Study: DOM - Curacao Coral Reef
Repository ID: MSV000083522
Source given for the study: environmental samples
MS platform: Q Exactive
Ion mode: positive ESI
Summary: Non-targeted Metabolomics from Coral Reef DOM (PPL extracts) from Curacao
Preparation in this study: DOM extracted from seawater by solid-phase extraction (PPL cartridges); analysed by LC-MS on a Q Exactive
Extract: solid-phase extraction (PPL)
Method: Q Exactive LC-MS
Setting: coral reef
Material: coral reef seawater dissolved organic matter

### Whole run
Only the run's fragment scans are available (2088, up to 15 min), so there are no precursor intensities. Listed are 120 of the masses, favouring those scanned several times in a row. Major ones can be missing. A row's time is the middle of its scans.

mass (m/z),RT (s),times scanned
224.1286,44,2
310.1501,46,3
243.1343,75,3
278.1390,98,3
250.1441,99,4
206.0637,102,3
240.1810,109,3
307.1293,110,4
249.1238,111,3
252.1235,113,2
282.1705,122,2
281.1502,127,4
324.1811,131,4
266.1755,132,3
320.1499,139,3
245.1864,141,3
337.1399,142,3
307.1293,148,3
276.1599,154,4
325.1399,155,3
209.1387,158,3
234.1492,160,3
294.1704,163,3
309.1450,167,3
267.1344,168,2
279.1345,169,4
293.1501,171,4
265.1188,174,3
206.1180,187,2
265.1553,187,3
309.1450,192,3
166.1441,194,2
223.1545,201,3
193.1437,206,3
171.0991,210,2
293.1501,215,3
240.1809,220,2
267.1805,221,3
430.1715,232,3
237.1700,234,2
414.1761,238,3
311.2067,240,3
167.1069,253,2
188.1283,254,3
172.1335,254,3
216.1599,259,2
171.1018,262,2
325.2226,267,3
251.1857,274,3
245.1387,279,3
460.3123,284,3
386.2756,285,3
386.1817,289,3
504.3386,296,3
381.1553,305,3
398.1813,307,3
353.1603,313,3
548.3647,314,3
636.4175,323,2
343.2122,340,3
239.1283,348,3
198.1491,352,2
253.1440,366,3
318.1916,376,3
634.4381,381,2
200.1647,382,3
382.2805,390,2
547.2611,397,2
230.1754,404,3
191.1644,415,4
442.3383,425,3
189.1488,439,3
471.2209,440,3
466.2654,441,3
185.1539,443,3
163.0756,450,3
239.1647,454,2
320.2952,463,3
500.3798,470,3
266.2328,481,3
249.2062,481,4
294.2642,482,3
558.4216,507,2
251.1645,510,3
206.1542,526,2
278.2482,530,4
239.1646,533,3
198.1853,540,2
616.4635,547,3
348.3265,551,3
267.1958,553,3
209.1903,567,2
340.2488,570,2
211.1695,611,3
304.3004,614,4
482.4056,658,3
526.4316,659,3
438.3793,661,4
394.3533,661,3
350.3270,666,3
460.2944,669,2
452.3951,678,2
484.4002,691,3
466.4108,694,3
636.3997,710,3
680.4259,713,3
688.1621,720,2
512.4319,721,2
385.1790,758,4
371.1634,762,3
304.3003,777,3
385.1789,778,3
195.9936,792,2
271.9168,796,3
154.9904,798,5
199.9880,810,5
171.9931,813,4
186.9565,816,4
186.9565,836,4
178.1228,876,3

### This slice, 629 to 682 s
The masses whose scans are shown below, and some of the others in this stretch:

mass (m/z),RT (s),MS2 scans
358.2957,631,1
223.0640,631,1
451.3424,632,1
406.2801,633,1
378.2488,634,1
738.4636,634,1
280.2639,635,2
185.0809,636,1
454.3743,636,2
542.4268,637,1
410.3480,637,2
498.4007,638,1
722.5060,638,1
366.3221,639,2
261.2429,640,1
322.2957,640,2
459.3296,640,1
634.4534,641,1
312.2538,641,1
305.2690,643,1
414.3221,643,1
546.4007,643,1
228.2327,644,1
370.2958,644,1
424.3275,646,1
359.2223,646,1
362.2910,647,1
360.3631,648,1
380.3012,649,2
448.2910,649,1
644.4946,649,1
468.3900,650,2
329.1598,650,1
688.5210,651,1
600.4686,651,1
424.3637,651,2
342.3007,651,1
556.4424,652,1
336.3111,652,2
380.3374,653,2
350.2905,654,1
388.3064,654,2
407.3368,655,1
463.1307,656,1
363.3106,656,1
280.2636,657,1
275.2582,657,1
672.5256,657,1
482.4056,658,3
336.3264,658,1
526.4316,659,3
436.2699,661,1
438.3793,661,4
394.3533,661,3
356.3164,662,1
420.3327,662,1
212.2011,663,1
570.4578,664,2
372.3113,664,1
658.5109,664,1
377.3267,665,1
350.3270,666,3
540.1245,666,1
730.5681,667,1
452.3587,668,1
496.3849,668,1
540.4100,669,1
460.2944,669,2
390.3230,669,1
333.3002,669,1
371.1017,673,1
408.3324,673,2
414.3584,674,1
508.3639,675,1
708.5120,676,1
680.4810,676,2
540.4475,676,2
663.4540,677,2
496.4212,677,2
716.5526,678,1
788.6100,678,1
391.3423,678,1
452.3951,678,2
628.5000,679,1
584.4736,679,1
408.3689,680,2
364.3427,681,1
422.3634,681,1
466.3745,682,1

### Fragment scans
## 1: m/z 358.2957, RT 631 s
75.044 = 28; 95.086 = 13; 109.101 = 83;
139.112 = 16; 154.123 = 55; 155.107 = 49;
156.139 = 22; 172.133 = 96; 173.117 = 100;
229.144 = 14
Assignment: The ion is C20H40NO4+.
Fragment ions:
- 229.144 = C12H21O4+
- 173.117 = C9H17O3+
- 172.133 = C9H18NO2+
- 156.139 = C9H18NO+
- 155.107 = C9H15O2+
- 154.123 = C9H16NO+
- 139.112 = C9H15O+
- 109.101 = C8H13+
- 95.086 = C7H11+
- 75.044 = C3H7O2+

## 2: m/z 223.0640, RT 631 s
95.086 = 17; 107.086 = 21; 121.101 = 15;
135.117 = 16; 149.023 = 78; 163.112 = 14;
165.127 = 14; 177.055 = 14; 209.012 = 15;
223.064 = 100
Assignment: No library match. No confident formula. Low-mass fragments fit 107.086 C8H11+, 95.086 C7H11+.

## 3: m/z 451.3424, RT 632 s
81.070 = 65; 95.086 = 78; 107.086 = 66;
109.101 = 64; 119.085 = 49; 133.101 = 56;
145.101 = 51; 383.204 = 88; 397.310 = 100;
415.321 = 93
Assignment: The ion is C27H47O5+.
Fragment ions:
- 415.321 = C27H43O3+ (2 H2O lost)
- 397.310 = C27H41O2+ (3 H2O lost)
- 145.101 = C11H13+
- 133.101 = C10H13+
- 119.085 = C9H11+
- 109.101 = C8H13+
- 107.086 = C8H11+
- 95.086 = C7H11+
- 81.070 = C6H9+

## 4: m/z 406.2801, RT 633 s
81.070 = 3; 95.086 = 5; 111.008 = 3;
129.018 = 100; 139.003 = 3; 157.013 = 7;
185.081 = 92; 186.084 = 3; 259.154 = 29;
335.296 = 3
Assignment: Likely formula C20H36O7 ([M+NH4]+, ion C20H40NO7+). Likely class: Carboxylic acids and derivatives.
Fragment ions:
- 259.154 = C13H23O5+
- 185.081 = C9H13O4+
- 157.013 = C6H5O5+
- 129.018 = C5H5O4+
- 95.086 = C7H11+
Chance of each structure for C20H36O7 [M+NH4]+:
- CCCCCCOC(=O)C(O)(CC(=O)OCCCC)CC(=O)OCCCC (28%)
- CCCCCCOC(=O)CC(O)(CC(=O)OCCCC)C(=O)OCCCC (in silico) (15%)
- tributyl 2-ethoxypropane-1,2,3-tricarboxylate, CCCCOC(=O)CC(CC(=O)OCCCC)(OCC)C(=O)OCCCC (4%)
- not listed (53%)

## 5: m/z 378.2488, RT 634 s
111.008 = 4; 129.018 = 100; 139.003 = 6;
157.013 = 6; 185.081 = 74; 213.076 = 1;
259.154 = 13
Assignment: [M+NH4]+ of Tributyl citrate (C18H32O7); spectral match. CCCCOC(=O)CC(O)(CC(=O)OCCCC)C(=O)OCCCC. Belongs to Organic acids and derivatives / Carboxylic acids and derivatives.
Fragment ions:
- 259.154 = C13H23O5+
- 185.081 = C9H13O4+
- 157.013 = C6H5O5+
- 129.018 = C5H5O4+
- 111.008 = C5H3O3+

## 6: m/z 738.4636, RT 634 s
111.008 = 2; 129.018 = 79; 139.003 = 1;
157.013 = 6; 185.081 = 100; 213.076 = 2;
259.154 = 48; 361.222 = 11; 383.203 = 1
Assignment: Appears at about the same time as scan 5, and together they fit one molecule, C18H32O7, as [M+NH4]+ there and [2M+NH4]+ here. [2M+NH4]+ of C18H32O7; best candidate, uncertain: Tributyl citrate, CCCCOC(=O)CC(O)(CC(=O)OCCCC)C(=O)OCCCC. Likely class: Carboxylic acids and derivatives. Another ion of the same compound would help confirm this.
Fragment ions:
- 361.222 = C18H33O7+
- 259.154 = C13H23O5+
- 185.081 = C9H13O4+
- 157.013 = C6H5O5+
- 129.018 = C5H5O4+

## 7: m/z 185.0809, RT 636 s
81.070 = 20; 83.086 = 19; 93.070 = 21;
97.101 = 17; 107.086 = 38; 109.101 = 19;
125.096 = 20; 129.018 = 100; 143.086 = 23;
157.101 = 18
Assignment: The ion is C9H13O4+. May be an in-source fragment.
Fragment ions:
- 129.018 = C5H5O4+ (C4H8 lost)
- 107.086 = C8H11+ (CH2O4 lost)
- 97.101 = C7H13+ (C2O4 lost)
- 93.070 = C7H9+ (C2H4O4 lost)
- 83.086 = C6H11+
- 81.070 = C6H9+

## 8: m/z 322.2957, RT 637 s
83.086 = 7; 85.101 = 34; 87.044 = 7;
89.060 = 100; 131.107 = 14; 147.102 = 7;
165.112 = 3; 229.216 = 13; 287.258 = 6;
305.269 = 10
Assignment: Likely formula C17H36O4 ([M+NH4]+, ion C17H40NO4+). Likely class: Organooxygen compounds.
Fragment ions:
- 305.269 = C17H37O4+ (NH3 lost)
- 287.258 = C17H35O3+ (H2O + NH3 lost)
- 229.216 = C14H29O2+
- 147.102 = C7H15O3+
- 131.107 = C7H15O2+
- 87.044 = C4H7O2+
- 85.101 = C6H13+
- 83.086 = C6H11+
Chance of each structure for C17H36O4 [M+NH4]+:
- CCCCCCCCCCOCCOCCOCC(C)O (in silico) (16%)
- not listed (84%)

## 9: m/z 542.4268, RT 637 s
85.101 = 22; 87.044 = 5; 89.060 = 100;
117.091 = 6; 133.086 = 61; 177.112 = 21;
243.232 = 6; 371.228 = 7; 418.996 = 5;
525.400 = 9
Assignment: [M+NH4]+ of C27H56O9; a weak lead is CCCCCCCCCCCOCCOCCOCCOCCOCCOCCOCCOCCO or something close to it. Likely class: Organooxygen compounds.
Fragment ions:
- 525.400 = C27H57O9+ (NH3 lost)
- 371.228 = C16H35O9+
- 243.232 = C15H31O2+
- 177.112 = C8H17O4+
- 133.086 = C6H13O3+
- 117.091 = C6H13O2+
- 89.060 = C4H9O2+
- 87.044 = C4H7O2+
- 85.101 = C6H13+

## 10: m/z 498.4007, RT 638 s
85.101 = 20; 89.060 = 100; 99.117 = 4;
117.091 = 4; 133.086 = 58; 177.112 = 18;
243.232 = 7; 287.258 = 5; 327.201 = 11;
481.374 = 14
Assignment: [M+NH4]+ of C25H52O8; a weak lead is CCCCCCCCCCCOCCOCCOCCOCCOCCOCCOCCO or something close to it. Likely class: Organooxygen compounds.
Fragment ions:
- 481.374 = C25H53O8+ (NH3 lost)
- 327.201 = C14H31O8+
- 243.232 = C15H31O2+
- 177.112 = C8H17O4+
- 133.086 = C6H13O3+
- 117.091 = C6H13O2+
- 99.117 = C7H15+
- 89.060 = C4H9O2+
- 85.101 = C6H13+

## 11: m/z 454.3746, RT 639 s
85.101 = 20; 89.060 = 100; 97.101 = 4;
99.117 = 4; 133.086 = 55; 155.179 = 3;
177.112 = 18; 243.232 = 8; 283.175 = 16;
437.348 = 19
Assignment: [M+NH4]+ of C23H48O7; a weak lead is CCCCCCCCCCCOCCOCCOCCOCCOCCOCCO or something close to it. Likely class: Organooxygen compounds.
Fragment ions:
- 437.348 = C23H49O7+ (NH3 lost)
- 283.175 = C12H27O7+
- 243.232 = C15H31O2+
- 177.112 = C8H17O4+
- 133.086 = C6H13O3+
- 89.060 = C4H9O2+
- 85.101 = C6H13+

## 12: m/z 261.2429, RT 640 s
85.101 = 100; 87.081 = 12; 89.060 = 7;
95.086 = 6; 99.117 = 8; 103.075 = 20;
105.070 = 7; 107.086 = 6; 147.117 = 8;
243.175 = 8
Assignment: Likely formula C15H32O3 ([M+H]+, ion C15H33O3+).
Fragment ions:
- 107.086 = C8H11+
- 103.075 = C5H11O2+
- 99.117 = C7H15+
- 95.086 = C7H11+
- 87.081 = C5H11O+
- 85.101 = C6H13+
Chance of each structure for C15H32O3 [M+H]+:
- CCCCCCCCCCOCCOCC(C)O (in silico) (12%)
- not listed (88%)

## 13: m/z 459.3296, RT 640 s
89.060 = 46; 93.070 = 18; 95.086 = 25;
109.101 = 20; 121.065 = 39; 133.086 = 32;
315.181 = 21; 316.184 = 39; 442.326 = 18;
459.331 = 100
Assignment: Elutes with scan 11, and together they fit one molecule, C23H48O7, as [M+NH4]+ there and [M+Na]+ here. So this ion is probably C23H48NaO7+.
Fragment ions:
- 459.331 = precursor
- 133.086 = C6H13O3+
- 121.065 = C8H9O+
- 109.101 = C8H13+
- 95.086 = C7H11+
- 93.070 = C7H9+
- 89.060 = C4H9O2+

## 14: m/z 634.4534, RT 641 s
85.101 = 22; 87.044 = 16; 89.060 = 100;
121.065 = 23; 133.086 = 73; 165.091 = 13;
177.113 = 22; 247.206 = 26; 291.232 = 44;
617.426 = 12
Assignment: Putatively Nonoxynol-9 (C33H60O10, [M+NH4]+): CCCCCCCCCc1ccc(OCCOCCOCCOCCOCCOCCOCCOCCOCCO)cc1 A positional isomer or stereoisomer could give the same spectrum. Belongs to Benzenoids / Phenol ethers.
Fragment ions:
- 617.426 = C33H61O10+ (NH3 lost)
- 291.232 = C19H31O2+
- 247.206 = C17H27O+
- 177.113 = C8H17O4+
- 165.091 = C10H13O2+
- 133.086 = C6H13O3+
- 121.065 = C8H9O+
- 89.060 = C4H9O2+
- 87.044 = C4H7O2+
- 85.101 = C6H13+

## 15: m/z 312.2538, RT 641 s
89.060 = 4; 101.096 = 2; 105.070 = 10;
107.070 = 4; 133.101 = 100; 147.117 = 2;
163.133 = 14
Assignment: Likely formula C18H30O3 ([M+NH4]+, ion C18H34NO3+).
Fragment ions:
- 163.133 = C8H19O3+
- 133.101 = C10H13+
- 107.070 = C4H11O3+
- 105.070 = C8H9+

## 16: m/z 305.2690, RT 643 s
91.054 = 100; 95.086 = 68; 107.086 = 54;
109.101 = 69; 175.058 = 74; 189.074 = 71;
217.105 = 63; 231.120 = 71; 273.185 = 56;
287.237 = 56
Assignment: Comes out with scan 8, and the two masses fit one molecule, C17H36O4, as [M+NH4]+ there and [M+H]+ here. The ion is then C17H37O4+.

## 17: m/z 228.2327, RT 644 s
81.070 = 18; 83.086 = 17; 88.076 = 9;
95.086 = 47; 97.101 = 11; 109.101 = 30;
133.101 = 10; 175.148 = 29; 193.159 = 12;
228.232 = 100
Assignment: Likely formula C14H29NO ([M+H]+, ion C14H30NO+).
Fragment ions:
- 228.232 = precursor
- 109.101 = C8H13+
- 97.101 = C7H13+
- 95.086 = C7H11+
- 88.076 = C4H10NO+
- 83.086 = C6H11+
- 81.070 = C6H9+
Chance of each structure for C14H29NO [M+H]+:
- 2-aminotetradec-3-en-1-ol, CCCCCCCCCCC=CC(N)CO (27%)
- not listed (73%)

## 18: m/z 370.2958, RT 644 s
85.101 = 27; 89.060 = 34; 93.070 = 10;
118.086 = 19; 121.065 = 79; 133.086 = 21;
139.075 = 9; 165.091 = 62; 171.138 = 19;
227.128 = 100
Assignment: The ion is C21H40NO4+. Likely class: Phenol ethers.
Fragment ions:
- 227.128 = C12H19O4+
- 171.138 = C10H19O2+
- 165.091 = C10H13O2+
- 139.075 = C8H11O2+
- 121.065 = C8H9O+
- 93.070 = C7H9+
- 85.101 = C6H13+

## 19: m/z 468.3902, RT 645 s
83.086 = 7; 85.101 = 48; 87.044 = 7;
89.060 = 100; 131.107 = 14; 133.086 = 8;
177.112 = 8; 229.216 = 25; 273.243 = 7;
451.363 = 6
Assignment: Likely formula C24H50O7 ([M+NH4]+, ion C24H54NO7+). Likely class: Organooxygen compounds.
Fragment ions:
- 451.363 = C24H51O7+ (NH3 lost)
- 229.216 = C14H29O2+
- 131.107 = C7H15O2+
- 87.044 = C4H7O2+
- 85.101 = C6H13+
- 83.086 = C6H11+

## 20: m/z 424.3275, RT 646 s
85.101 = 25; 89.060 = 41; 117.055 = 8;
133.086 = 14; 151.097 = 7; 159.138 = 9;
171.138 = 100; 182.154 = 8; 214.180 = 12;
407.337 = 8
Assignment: Likely formula C21H42O7 ([M+NH4]+, ion C21H46NO7+).
Fragment ions:
- 214.180 = C12H24NO2+
- 182.154 = C11H20NO+
- 171.138 = C10H19O2+
- 159.138 = C9H19O2+
- 151.097 = C6H15O4+
- 133.086 = C6H13O3+
- 117.055 = C5H9O3+
- 89.060 = C4H9O2+
- 85.101 = C6H13+

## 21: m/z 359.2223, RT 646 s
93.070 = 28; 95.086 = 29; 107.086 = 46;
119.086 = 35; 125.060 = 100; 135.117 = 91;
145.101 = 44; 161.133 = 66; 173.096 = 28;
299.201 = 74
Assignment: The ion is C22H31O4+.
Fragment ions:
- 299.201 = C20H27O2+ (C2H4O2 lost)
- 173.096 = C12H13O+
- 161.133 = C12H17+
- 145.101 = C11H13+
- 135.117 = C10H15+
- 125.060 = C7H9O2+
- 119.086 = C9H11+
- 107.086 = C8H11+
- 95.086 = C7H11+
- 93.070 = C7H9+

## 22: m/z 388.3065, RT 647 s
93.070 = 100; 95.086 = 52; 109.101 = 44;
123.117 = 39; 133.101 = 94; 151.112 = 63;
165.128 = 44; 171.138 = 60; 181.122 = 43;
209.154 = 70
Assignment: Likely formula C21H38O5 ([M+NH4]+, ion C21H42NO5+).
Fragment ions:
- 209.154 = C13H21O2+
- 181.122 = C11H17O2+
- 171.138 = C10H19O2+
- 165.128 = C11H17O+
- 151.112 = C10H15O+
- 133.101 = C10H13+
- 123.117 = C9H15+
- 109.101 = C8H13+
- 95.086 = C7H11+
- 93.070 = C7H9+

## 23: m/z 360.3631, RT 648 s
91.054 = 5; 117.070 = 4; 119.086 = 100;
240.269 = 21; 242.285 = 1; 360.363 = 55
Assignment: The ion is C25H46N+. Likely class: Benzene and substituted derivatives.
Fragment ions:
- 360.363 = precursor
- 240.269 = C16H34N+
- 119.086 = C9H11+
- 117.070 = C9H9+
- 91.054 = C7H7+

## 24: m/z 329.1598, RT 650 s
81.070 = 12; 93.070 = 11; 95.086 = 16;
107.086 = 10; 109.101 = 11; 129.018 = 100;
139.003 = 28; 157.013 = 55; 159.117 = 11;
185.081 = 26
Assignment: Likely formula C16H24O7 ([M+H]+, ion C16H25O7+).
Fragment ions:
- 185.081 = C9H13O4+
- 159.117 = C12H15+
- 157.013 = C6H5O5+
- 129.018 = C5H5O4+
- 109.101 = C8H13+
- 107.086 = C8H11+
- 95.086 = C7H11+
- 93.070 = C7H9+
- 81.070 = C6H9+

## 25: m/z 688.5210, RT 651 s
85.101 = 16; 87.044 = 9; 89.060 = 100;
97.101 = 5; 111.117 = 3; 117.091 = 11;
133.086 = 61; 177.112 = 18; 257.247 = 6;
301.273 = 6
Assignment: Level 3: related to the [M+NH4]+ ion of Polidocanol, CCCCCCCCCCCCOCCOCCOCCOCCOCCOCCOCCOCCOCCO, with +C4H8O2 (+88.0524 Da). So [M+NH4]+ of C34H70O12. The formula is firmer than the structure.
Fragment ions:
- 301.273 = C18H37O3+
- 257.247 = C16H33O2+
- 177.112 = C8H17O4+
- 133.086 = C6H13O3+
- 117.091 = C6H13O2+
- 111.117 = C8H15+
- 97.101 = C7H13+
- 89.060 = C4H9O2+
- 87.044 = C4H7O2+
- 85.101 = C6H13+

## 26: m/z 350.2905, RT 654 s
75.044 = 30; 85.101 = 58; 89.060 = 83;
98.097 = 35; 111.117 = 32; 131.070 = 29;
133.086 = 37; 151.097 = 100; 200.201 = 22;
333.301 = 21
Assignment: Best ion formula, uncertain: C18H40NO5+.
Fragment ions:
- 200.201 = C12H26NO+
- 151.097 = C6H15O4+
- 131.070 = C6H11O3+
- 111.117 = C8H15+
- 85.101 = C6H13+
- 75.044 = C3H7O2+

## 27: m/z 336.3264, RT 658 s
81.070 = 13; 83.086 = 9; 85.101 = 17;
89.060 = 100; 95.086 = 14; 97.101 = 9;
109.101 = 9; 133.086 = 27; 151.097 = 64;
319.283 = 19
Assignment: Best ion formula, uncertain: C22H42NO+. A better scan would help confirm this. Some main peaks are unassigned, so the spectrum may be mixed.

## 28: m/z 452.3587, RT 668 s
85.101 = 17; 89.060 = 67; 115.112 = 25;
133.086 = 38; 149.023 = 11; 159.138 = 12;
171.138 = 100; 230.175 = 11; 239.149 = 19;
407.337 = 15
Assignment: Likely formula C23H46O7 ([M+NH4]+, ion C23H50NO7+).
Fragment ions:
- 407.337 = C22H47O6+ (CH3NO lost)
- 239.149 = C10H23O6+
- 230.175 = C12H24NO3+
- 171.138 = C10H19O2+
- 159.138 = C9H19O2+
- 133.086 = C6H13O3+
- 115.112 = C7H15O+
- 89.060 = C4H9O2+
- 85.101 = C6H13+

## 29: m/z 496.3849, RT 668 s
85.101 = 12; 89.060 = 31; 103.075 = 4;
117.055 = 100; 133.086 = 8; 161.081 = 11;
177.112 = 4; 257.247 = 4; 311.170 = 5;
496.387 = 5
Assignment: Likely CCCCCCCCCCCCOCCOCCOCCOCCOCCOCC(=O)OC or a close isomer (C25H50O8, [M+NH4]+). Likely class: Carboxylic acids and derivatives.
Fragment ions:
- 496.387 = precursor
- 311.170 = C13H27O8+
- 177.112 = C8H17O4+
- 161.081 = C7H13O4+
- 133.086 = C6H13O3+
- 117.055 = C5H9O3+
- 89.060 = C4H9O2+
- 85.101 = C6H13+

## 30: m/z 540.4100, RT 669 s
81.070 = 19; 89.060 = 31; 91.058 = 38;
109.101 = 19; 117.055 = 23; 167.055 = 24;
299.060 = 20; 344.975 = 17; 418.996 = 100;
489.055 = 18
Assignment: Likely formula C27H54O9 ([M+NH4]+, ion C27H58NO9+). A better scan would help confirm this.
Fragment ions:
- 167.055 = C5H11O6+
- 117.055 = C5H9O3+
- 109.101 = C8H13+
- 89.060 = C4H9O2+
- 81.070 = C6H9+
Chance of each structure for C27H54O9 [M+NH4]+:
- CCCCCCCCCCCCOCCOCCOCCOCCOCCOCCOCC(=O)OC (30%)
- not listed (70%)

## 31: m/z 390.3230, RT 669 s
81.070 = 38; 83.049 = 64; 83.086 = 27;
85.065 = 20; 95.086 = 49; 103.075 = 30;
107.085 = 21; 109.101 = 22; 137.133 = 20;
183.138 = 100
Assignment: Best ion formula, uncertain: C21H44NO5+. Another ion of the same compound would help confirm this.
Fragment ions:
- 183.138 = C11H19O2+
- 137.133 = C10H17+
- 109.101 = C8H13+
- 107.085 = C8H11+
- 103.075 = C5H11O2+
- 95.086 = C7H11+
- 85.065 = C5H9O+
- 83.086 = C6H11+
- 83.049 = C5H7O+
- 81.070 = C6H9+

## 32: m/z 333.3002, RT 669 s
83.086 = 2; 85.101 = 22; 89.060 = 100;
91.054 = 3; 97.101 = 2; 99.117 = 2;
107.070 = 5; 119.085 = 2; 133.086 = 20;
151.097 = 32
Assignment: [M+H]+ of C19H40O4; a weak lead is 2-[2-(2-tridecoxyethoxy)ethoxy]ethanol, CCCCCCCCCCCCCOCCOCCOCCO or something close to it. Likely class: Organooxygen compounds.
Fragment ions:
- 151.097 = C6H15O4+
- 107.070 = C4H11O3+
- 85.101 = C6H13+

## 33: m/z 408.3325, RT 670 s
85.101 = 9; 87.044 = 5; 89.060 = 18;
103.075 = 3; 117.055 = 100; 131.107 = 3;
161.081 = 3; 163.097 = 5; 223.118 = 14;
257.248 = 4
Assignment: Likely methyl 2-[2-[2-(2-dodecoxyethoxy)ethoxy]ethoxy]acetate, CCCCCCCCCCCCOCCOCCOCCOCC(=O)OC or a close isomer (C21H42O6, [M+NH4]+). Likely class: Carboxylic acids and derivatives.
Fragment ions:
- 223.118 = C9H19O6+
- 163.097 = C7H15O4+
- 117.055 = C5H9O3+
- 87.044 = C4H7O2+
- 85.101 = C6H13+

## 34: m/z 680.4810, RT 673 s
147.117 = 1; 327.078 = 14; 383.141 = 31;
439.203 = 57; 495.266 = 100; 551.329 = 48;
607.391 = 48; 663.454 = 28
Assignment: [M+NH4]+ of C42H63O4P, probably Tris(2,4-di-tert-butylphenyl)phosphate, CC(C)(C)c1ccc(OP(=O)(Oc2ccc(C(C)(C)C)cc2C(C)(C)C)Oc2ccc(C(C)(C)C)cc2C(C)(C)C)c(C(C)(C)C)c1. Likely class: Organic phosphoric acids and derivatives.
Fragment ions:
- 663.454 = C42H64O4P+ (NH3 lost)
- 607.391 = C38H56O4P+ (C4H11N lost)
- 551.329 = C34H48O4P+
- 495.266 = C30H40O4P+
- 439.203 = C26H32O4P+
- 383.141 = C22H24O4P+
- 327.078 = C18H16O4P+
Chance of each structure for C42H63O4P [M+NH4]+:
- Tris(2,4-di-tert-butylphenyl)phosphate, CC(C)(C)c1ccc(OP(=O)(Oc2ccc(C(C)(C)C)cc2C(C)(C)C)Oc2ccc(C(C)(C)C)cc2C(C)(C)C)c(C(C)(C)C)c1 (84%)
- not listed (16%)

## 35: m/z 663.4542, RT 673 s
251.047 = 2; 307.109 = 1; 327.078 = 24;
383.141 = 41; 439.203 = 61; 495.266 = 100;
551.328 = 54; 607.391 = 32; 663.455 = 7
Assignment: Comes out with scan 34, and together they fit one molecule, C42H63O4P, as [M+NH4]+ there and [M+H]+ here. Neutral formula C42H63O4P ([M+H]+); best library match Tris(2,4-di-tert-butylphenyl)phosphate, SMILES CC(C)(C)c1ccc(OP(=O)(Oc2ccc(C(C)(C)C)cc2C(C)(C)C)Oc2ccc(C(C)(C)C)cc2C(C)(C)C)c(C(C)(C)C)c1. Compound class: Organic acids and derivatives / Organic phosphoric acids and derivatives.
Fragment ions:
- 663.455 = precursor
- 607.391 = C38H56O4P+ (C4H8 lost)
- 551.328 = C34H48O4P+
- 495.266 = C30H40O4P+
- 439.203 = C26H32O4P+
- 383.141 = C22H24O4P+

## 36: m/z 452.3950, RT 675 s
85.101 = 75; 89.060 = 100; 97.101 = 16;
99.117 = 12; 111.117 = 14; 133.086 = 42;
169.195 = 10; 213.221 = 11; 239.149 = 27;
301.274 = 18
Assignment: [M+NH4]+ of C24H50O6; a weak lead is CCCCCCCCCCCCCCOCCOCCOCCOCCOCCO or something close to it. Likely class: Organooxygen compounds.
Fragment ions:
- 239.149 = C10H23O6+
- 213.221 = C14H29O+
- 169.195 = C12H25+
- 111.117 = C8H15+
- 99.117 = C7H15+
- 97.101 = C7H13+
- 85.101 = C6H13+

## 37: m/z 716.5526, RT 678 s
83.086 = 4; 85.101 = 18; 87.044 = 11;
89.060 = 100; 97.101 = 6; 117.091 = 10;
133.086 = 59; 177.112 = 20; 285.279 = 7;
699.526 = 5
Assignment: [M+NH4]+ of C36H74O12; a weak lead is CCCCCCCCCCCCCCOCCOCCOCCOCCOCCOCCOCCOCCOCCOCCOCCO or something close to it. Likely class: Organooxygen compounds.
Fragment ions:
- 699.526 = C36H75O12+ (NH3 lost)
- 285.279 = C18H37O2+
- 177.112 = C8H17O4+
- 133.086 = C6H13O3+
- 117.091 = C6H13O2+
- 97.101 = C7H13+
- 89.060 = C4H9O2+
- 87.044 = C4H7O2+
- 85.101 = C6H13+

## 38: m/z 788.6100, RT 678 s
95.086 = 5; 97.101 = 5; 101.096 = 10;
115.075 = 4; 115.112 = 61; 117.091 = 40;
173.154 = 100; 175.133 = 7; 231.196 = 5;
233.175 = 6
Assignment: Likely formula C40H82O13 ([M+NH4]+, ion C40H86NO13+). Likely class: Organooxygen compounds.
Fragment ions:
- 233.175 = C12H25O4+
- 231.196 = C13H27O3+
- 175.133 = C9H19O3+
- 173.154 = C10H21O2+
- 117.091 = C6H13O2+
- 115.112 = C7H15O+
- 115.075 = C6H11O2+
- 101.096 = C6H13O+
- 97.101 = C7H13+
- 95.086 = C7H11+
Chance of each structure for C40H82O13 [M+NH4]+:
- CCCCOCC(C)OCC(C)OCC(C)OCC(C)OCC(C)OCC(C)OCC(C)OCC(C)OCC(C)OCC(C)OCC(C)OCC(C)O (49%)
- CCCCOC(C)COC(C)COC(C)COC(C)COC(C)COC(C)COC(C)COC(C)COC(C)COC(C)COC(C)COC(C)CO (15%)
- not listed (36%)

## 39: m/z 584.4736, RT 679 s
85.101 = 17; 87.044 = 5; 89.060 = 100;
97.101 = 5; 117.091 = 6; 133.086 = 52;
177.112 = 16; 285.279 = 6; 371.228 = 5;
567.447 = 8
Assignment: [M+NH4]+ of C30H62O9; a weak lead is CCCCCCCCCCCCCCOCCOCCOCCOCCOCCOCCOCCOCCO or something close to it. Likely class: Organooxygen compounds.
Fragment ions:
- 567.447 = C30H63O9+ (NH3 lost)
- 371.228 = C16H35O9+
- 285.279 = C18H37O2+
- 177.112 = C8H17O4+
- 133.086 = C6H13O3+
- 117.091 = C6H13O2+
- 97.101 = C7H13+
- 89.060 = C4H9O2+
- 87.044 = C4H7O2+
- 85.101 = C6H13+

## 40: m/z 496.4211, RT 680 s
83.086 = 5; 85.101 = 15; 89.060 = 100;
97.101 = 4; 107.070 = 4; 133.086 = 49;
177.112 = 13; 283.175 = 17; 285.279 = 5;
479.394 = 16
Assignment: [M+NH4]+ of C26H54O7; a weak lead is 3,6,9,12,15,18-Hexaoxadotriacontan-1-ol, CCCCCCCCCCCCCCOCCOCCOCCOCCOCCOCCO or something close to it. Likely class: Organooxygen compounds.
Fragment ions:
- 479.394 = C26H55O7+ (NH3 lost)
- 283.175 = C12H27O7+
- 97.101 = C7H13+
- 85.101 = C6H13+
- 83.086 = C6H11+

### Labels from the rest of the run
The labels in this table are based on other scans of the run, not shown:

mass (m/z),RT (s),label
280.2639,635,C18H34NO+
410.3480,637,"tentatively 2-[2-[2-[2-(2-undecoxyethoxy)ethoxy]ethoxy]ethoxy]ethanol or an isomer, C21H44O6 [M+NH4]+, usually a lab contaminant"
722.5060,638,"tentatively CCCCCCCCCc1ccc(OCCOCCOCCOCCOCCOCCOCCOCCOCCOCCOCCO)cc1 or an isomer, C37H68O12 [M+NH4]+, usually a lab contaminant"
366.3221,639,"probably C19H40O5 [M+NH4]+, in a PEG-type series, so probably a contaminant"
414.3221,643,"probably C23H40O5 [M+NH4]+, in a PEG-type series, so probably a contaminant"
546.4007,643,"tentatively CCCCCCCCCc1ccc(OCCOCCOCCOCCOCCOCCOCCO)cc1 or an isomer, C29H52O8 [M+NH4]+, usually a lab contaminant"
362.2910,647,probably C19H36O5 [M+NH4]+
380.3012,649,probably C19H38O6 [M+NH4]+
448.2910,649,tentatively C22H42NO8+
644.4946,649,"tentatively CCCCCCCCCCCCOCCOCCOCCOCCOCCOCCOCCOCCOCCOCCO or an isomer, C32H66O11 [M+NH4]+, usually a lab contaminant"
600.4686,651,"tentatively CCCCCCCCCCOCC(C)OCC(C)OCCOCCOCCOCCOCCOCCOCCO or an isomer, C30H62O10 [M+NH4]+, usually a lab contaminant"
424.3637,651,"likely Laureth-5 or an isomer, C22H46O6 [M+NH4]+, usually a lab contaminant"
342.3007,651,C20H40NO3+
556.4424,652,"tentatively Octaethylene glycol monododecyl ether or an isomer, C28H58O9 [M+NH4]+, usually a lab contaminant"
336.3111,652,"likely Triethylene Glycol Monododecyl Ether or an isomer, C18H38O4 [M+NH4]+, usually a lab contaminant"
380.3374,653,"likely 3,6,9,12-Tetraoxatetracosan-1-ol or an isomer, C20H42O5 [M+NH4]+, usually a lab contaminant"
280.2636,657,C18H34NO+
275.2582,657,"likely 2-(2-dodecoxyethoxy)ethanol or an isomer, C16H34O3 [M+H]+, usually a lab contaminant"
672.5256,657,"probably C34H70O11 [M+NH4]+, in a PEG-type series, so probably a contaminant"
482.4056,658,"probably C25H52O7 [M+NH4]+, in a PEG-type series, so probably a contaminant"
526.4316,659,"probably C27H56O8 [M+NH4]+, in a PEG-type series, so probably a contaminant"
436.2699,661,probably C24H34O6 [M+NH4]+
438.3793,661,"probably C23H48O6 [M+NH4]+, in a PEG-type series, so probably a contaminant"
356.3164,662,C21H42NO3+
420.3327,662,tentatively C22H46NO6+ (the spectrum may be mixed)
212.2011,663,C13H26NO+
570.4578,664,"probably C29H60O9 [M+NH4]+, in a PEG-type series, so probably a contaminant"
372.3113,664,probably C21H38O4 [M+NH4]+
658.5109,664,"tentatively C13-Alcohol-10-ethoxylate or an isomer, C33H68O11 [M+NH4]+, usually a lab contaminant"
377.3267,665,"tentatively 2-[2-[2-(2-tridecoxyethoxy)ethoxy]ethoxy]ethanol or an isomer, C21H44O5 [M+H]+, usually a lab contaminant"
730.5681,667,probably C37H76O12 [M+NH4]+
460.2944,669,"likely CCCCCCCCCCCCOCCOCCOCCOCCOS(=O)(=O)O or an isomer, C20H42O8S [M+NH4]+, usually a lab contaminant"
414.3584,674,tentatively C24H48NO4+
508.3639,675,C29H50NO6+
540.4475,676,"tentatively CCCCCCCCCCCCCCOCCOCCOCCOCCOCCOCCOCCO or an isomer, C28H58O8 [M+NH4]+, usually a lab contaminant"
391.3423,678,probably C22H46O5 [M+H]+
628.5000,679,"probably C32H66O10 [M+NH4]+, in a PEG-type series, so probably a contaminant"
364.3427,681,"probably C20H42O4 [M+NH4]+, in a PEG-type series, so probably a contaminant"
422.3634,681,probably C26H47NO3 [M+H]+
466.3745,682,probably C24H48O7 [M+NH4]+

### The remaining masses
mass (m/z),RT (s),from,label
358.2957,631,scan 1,C20H40NO4+
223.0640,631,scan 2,not assigned
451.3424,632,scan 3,C27H47O5+
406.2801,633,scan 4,probably C20H36O7 [M+NH4]+
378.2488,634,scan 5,"putatively Tributyl citrate, C18H32O7 [M+NH4]+, usually a lab contaminant"
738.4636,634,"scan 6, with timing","probably [2M+NH4]+ of the molecule that gives 378.2488 (putatively Tributyl citrate), usually a lab contaminant"
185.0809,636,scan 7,C9H13O4+
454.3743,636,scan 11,"tentatively CCCCCCCCCCCOCCOCCOCCOCCOCCOCCO or an isomer, C23H48O7 [M+NH4]+, usually a lab contaminant"
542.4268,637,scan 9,"tentatively CCCCCCCCCCCOCCOCCOCCOCCOCCOCCOCCOCCO or an isomer, C27H56O9 [M+NH4]+, usually a lab contaminant"
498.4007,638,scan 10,"tentatively CCCCCCCCCCCOCCOCCOCCOCCOCCOCCOCCO or an isomer, C25H52O8 [M+NH4]+, usually a lab contaminant"
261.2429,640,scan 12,probably C15H32O3 [M+H]+
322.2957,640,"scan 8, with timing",probably [M+NH4]+ of the molecule that gives 305.2690 (C17H36O4)
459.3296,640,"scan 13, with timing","probably [M+Na]+ of the molecule that gives 454.3743 (tentatively CCCCCCCCCCCOCCOCCOCCOCCOCCOCCO or an isomer), usually a lab contaminant"
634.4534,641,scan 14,"putatively Nonoxynol-9, C33H60O10 [M+NH4]+, usually a lab contaminant"
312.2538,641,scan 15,"probably C18H30O3 [M+NH4]+, in a PEG-type series, so probably a contaminant"
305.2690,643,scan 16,probably C17H36O4 [M+H]+
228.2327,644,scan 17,probably C14H29NO [M+H]+
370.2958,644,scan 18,"C21H40NO4+, in a PEG-type series, so probably a contaminant"
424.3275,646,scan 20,probably C21H42O7 [M+NH4]+
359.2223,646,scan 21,C22H31O4+
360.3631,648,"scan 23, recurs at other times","C25H46N+ (perhaps background, or a peak's tail)"
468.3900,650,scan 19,"probably C24H50O7 [M+NH4]+, in a PEG-type series, so probably a contaminant"
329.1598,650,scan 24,probably C16H24O7 [M+H]+
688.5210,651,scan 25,"probably C34H70O12 [M+NH4]+, in a PEG-type series, so probably a contaminant"
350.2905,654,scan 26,tentatively C18H40NO5+
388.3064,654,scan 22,probably C21H38O5 [M+NH4]+
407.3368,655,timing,"probably [M+H]+ of the molecule that gives 424.3637 (likely Laureth-5 or an isomer), usually a lab contaminant"
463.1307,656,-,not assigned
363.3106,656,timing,"probably [M+H]+ of the molecule that gives 380.3374 (likely 3,6,9,12-Tetraoxatetracosan-1-ol or an isomer), usually a lab contaminant"
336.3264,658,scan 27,tentatively C22H42NO+ (the spectrum may be mixed)
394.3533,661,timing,"probably [M+NH4]+ of the molecule that gives 377.3267 (C21H44O5), usually a lab contaminant"
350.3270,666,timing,"probably [M+NH4]+ of the molecule that gives 333.3002 (tentatively 2-[2-(2-tridecoxyethoxy)ethoxy]ethanol or an isomer), usually a lab contaminant"
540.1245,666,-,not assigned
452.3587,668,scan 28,"probably C23H46O7 [M+NH4]+, in a PEG-type series, so probably a contaminant"
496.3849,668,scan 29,"likely CCCCCCCCCCCCOCCOCCOCCOCCOCCOCC(=O)OC or an isomer, C25H50O8 [M+NH4]+, usually a lab contaminant"
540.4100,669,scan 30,"probably C27H54O9 [M+NH4]+, in a PEG-type series, so probably a contaminant"
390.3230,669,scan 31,tentatively C21H44NO5+
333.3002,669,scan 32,"tentatively 2-[2-(2-tridecoxyethoxy)ethoxy]ethanol or an isomer, C19H40O4 [M+H]+, usually a lab contaminant"
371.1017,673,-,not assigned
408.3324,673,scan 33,"likely methyl 2-[2-[2-(2-dodecoxyethoxy)ethoxy]ethoxy]acetate or an isomer, C21H42O6 [M+NH4]+, usually a lab contaminant"
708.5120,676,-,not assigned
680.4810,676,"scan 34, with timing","probably [M+NH4]+ of the molecule that gives 663.4540 (putatively Tris(2,4-di-tert-butylphenyl)phosphate), usually a lab contaminant"
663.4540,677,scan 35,"putatively Tris(2,4-di-tert-butylphenyl)phosphate, C42H63O4P [M+H]+, usually a lab contaminant"
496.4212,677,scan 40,"tentatively 3,6,9,12,15,18-Hexaoxadotriacontan-1-ol or an isomer, C26H54O7 [M+NH4]+, usually a lab contaminant"
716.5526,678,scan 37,"tentatively CCCCCCCCCCCCCCOCCOCCOCCOCCOCCOCCOCCOCCOCCOCCOCCO or an isomer, C36H74O12 [M+NH4]+, usually a lab contaminant"
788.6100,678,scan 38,probably C40H82O13 [M+NH4]+
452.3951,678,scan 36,"tentatively CCCCCCCCCCCCCCOCCOCCOCCOCCOCCO or an isomer, C24H50O6 [M+NH4]+, usually a lab contaminant"
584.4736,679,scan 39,"tentatively CCCCCCCCCCCCCCOCCOCCOCCOCCOCCOCCOCCOCCO or an isomer, C30H62O9 [M+NH4]+, usually a lab contaminant"
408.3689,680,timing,probably [M+NH4]+ of the molecule that gives 391.3423 (C22H46O5)

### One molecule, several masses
- At 634 s, 2 masses probably come from one molecule, putatively Tributyl citrate (C18H32O7), usually a lab contaminant: 378.2488 [M+NH4]+ and 738.4636 [2M+NH4]+.
- At 636 s, 2 masses probably come from one molecule, tentatively CCCCCCCCCCCOCCOCCOCCOCCOCCOCCO or an isomer (C23H48O7), usually a lab contaminant: 454.3743 [M+NH4]+ and 459.3296 [M+Na]+.
- At 643 s, 2 masses probably come from one molecule, C17H36O4: 305.2690 [M+H]+ and 322.2957 [M+NH4]+.
- At 651 s, 2 masses probably come from one molecule, likely Laureth-5 or an isomer (C22H46O6), usually a lab contaminant: 424.3637 [M+NH4]+ and 407.3368 [M+H]+.
- At 653 s, 2 masses probably come from one molecule, likely 3,6,9,12-Tetraoxatetracosan-1-ol or an isomer (C20H42O5), usually a lab contaminant: 380.3374 [M+NH4]+ and 363.3106 [M+H]+.
- At 665 s, 2 masses probably come from one molecule, tentatively 2-[2-[2-(2-tridecoxyethoxy)ethoxy]ethoxy]ethanol or an isomer (C21H44O5), usually a lab contaminant: 377.3267 [M+H]+ and 394.3533 [M+NH4]+.
- At 669 s, 2 masses probably come from one molecule, tentatively 2-[2-(2-tridecoxyethoxy)ethoxy]ethanol or an isomer (C19H40O4), usually a lab contaminant: 333.3002 [M+H]+ and 350.3270 [M+NH4]+.
- At 677 s, 2 masses probably come from one molecule, putatively Tris(2,4-di-tert-butylphenyl)phosphate (C42H63O4P), usually a lab contaminant: 663.4540 [M+H]+ and 680.4810 [M+NH4]+.
- At 678 s, 2 masses probably come from one molecule, C22H46O5: 391.3423 [M+H]+ and 408.3689 [M+NH4]+.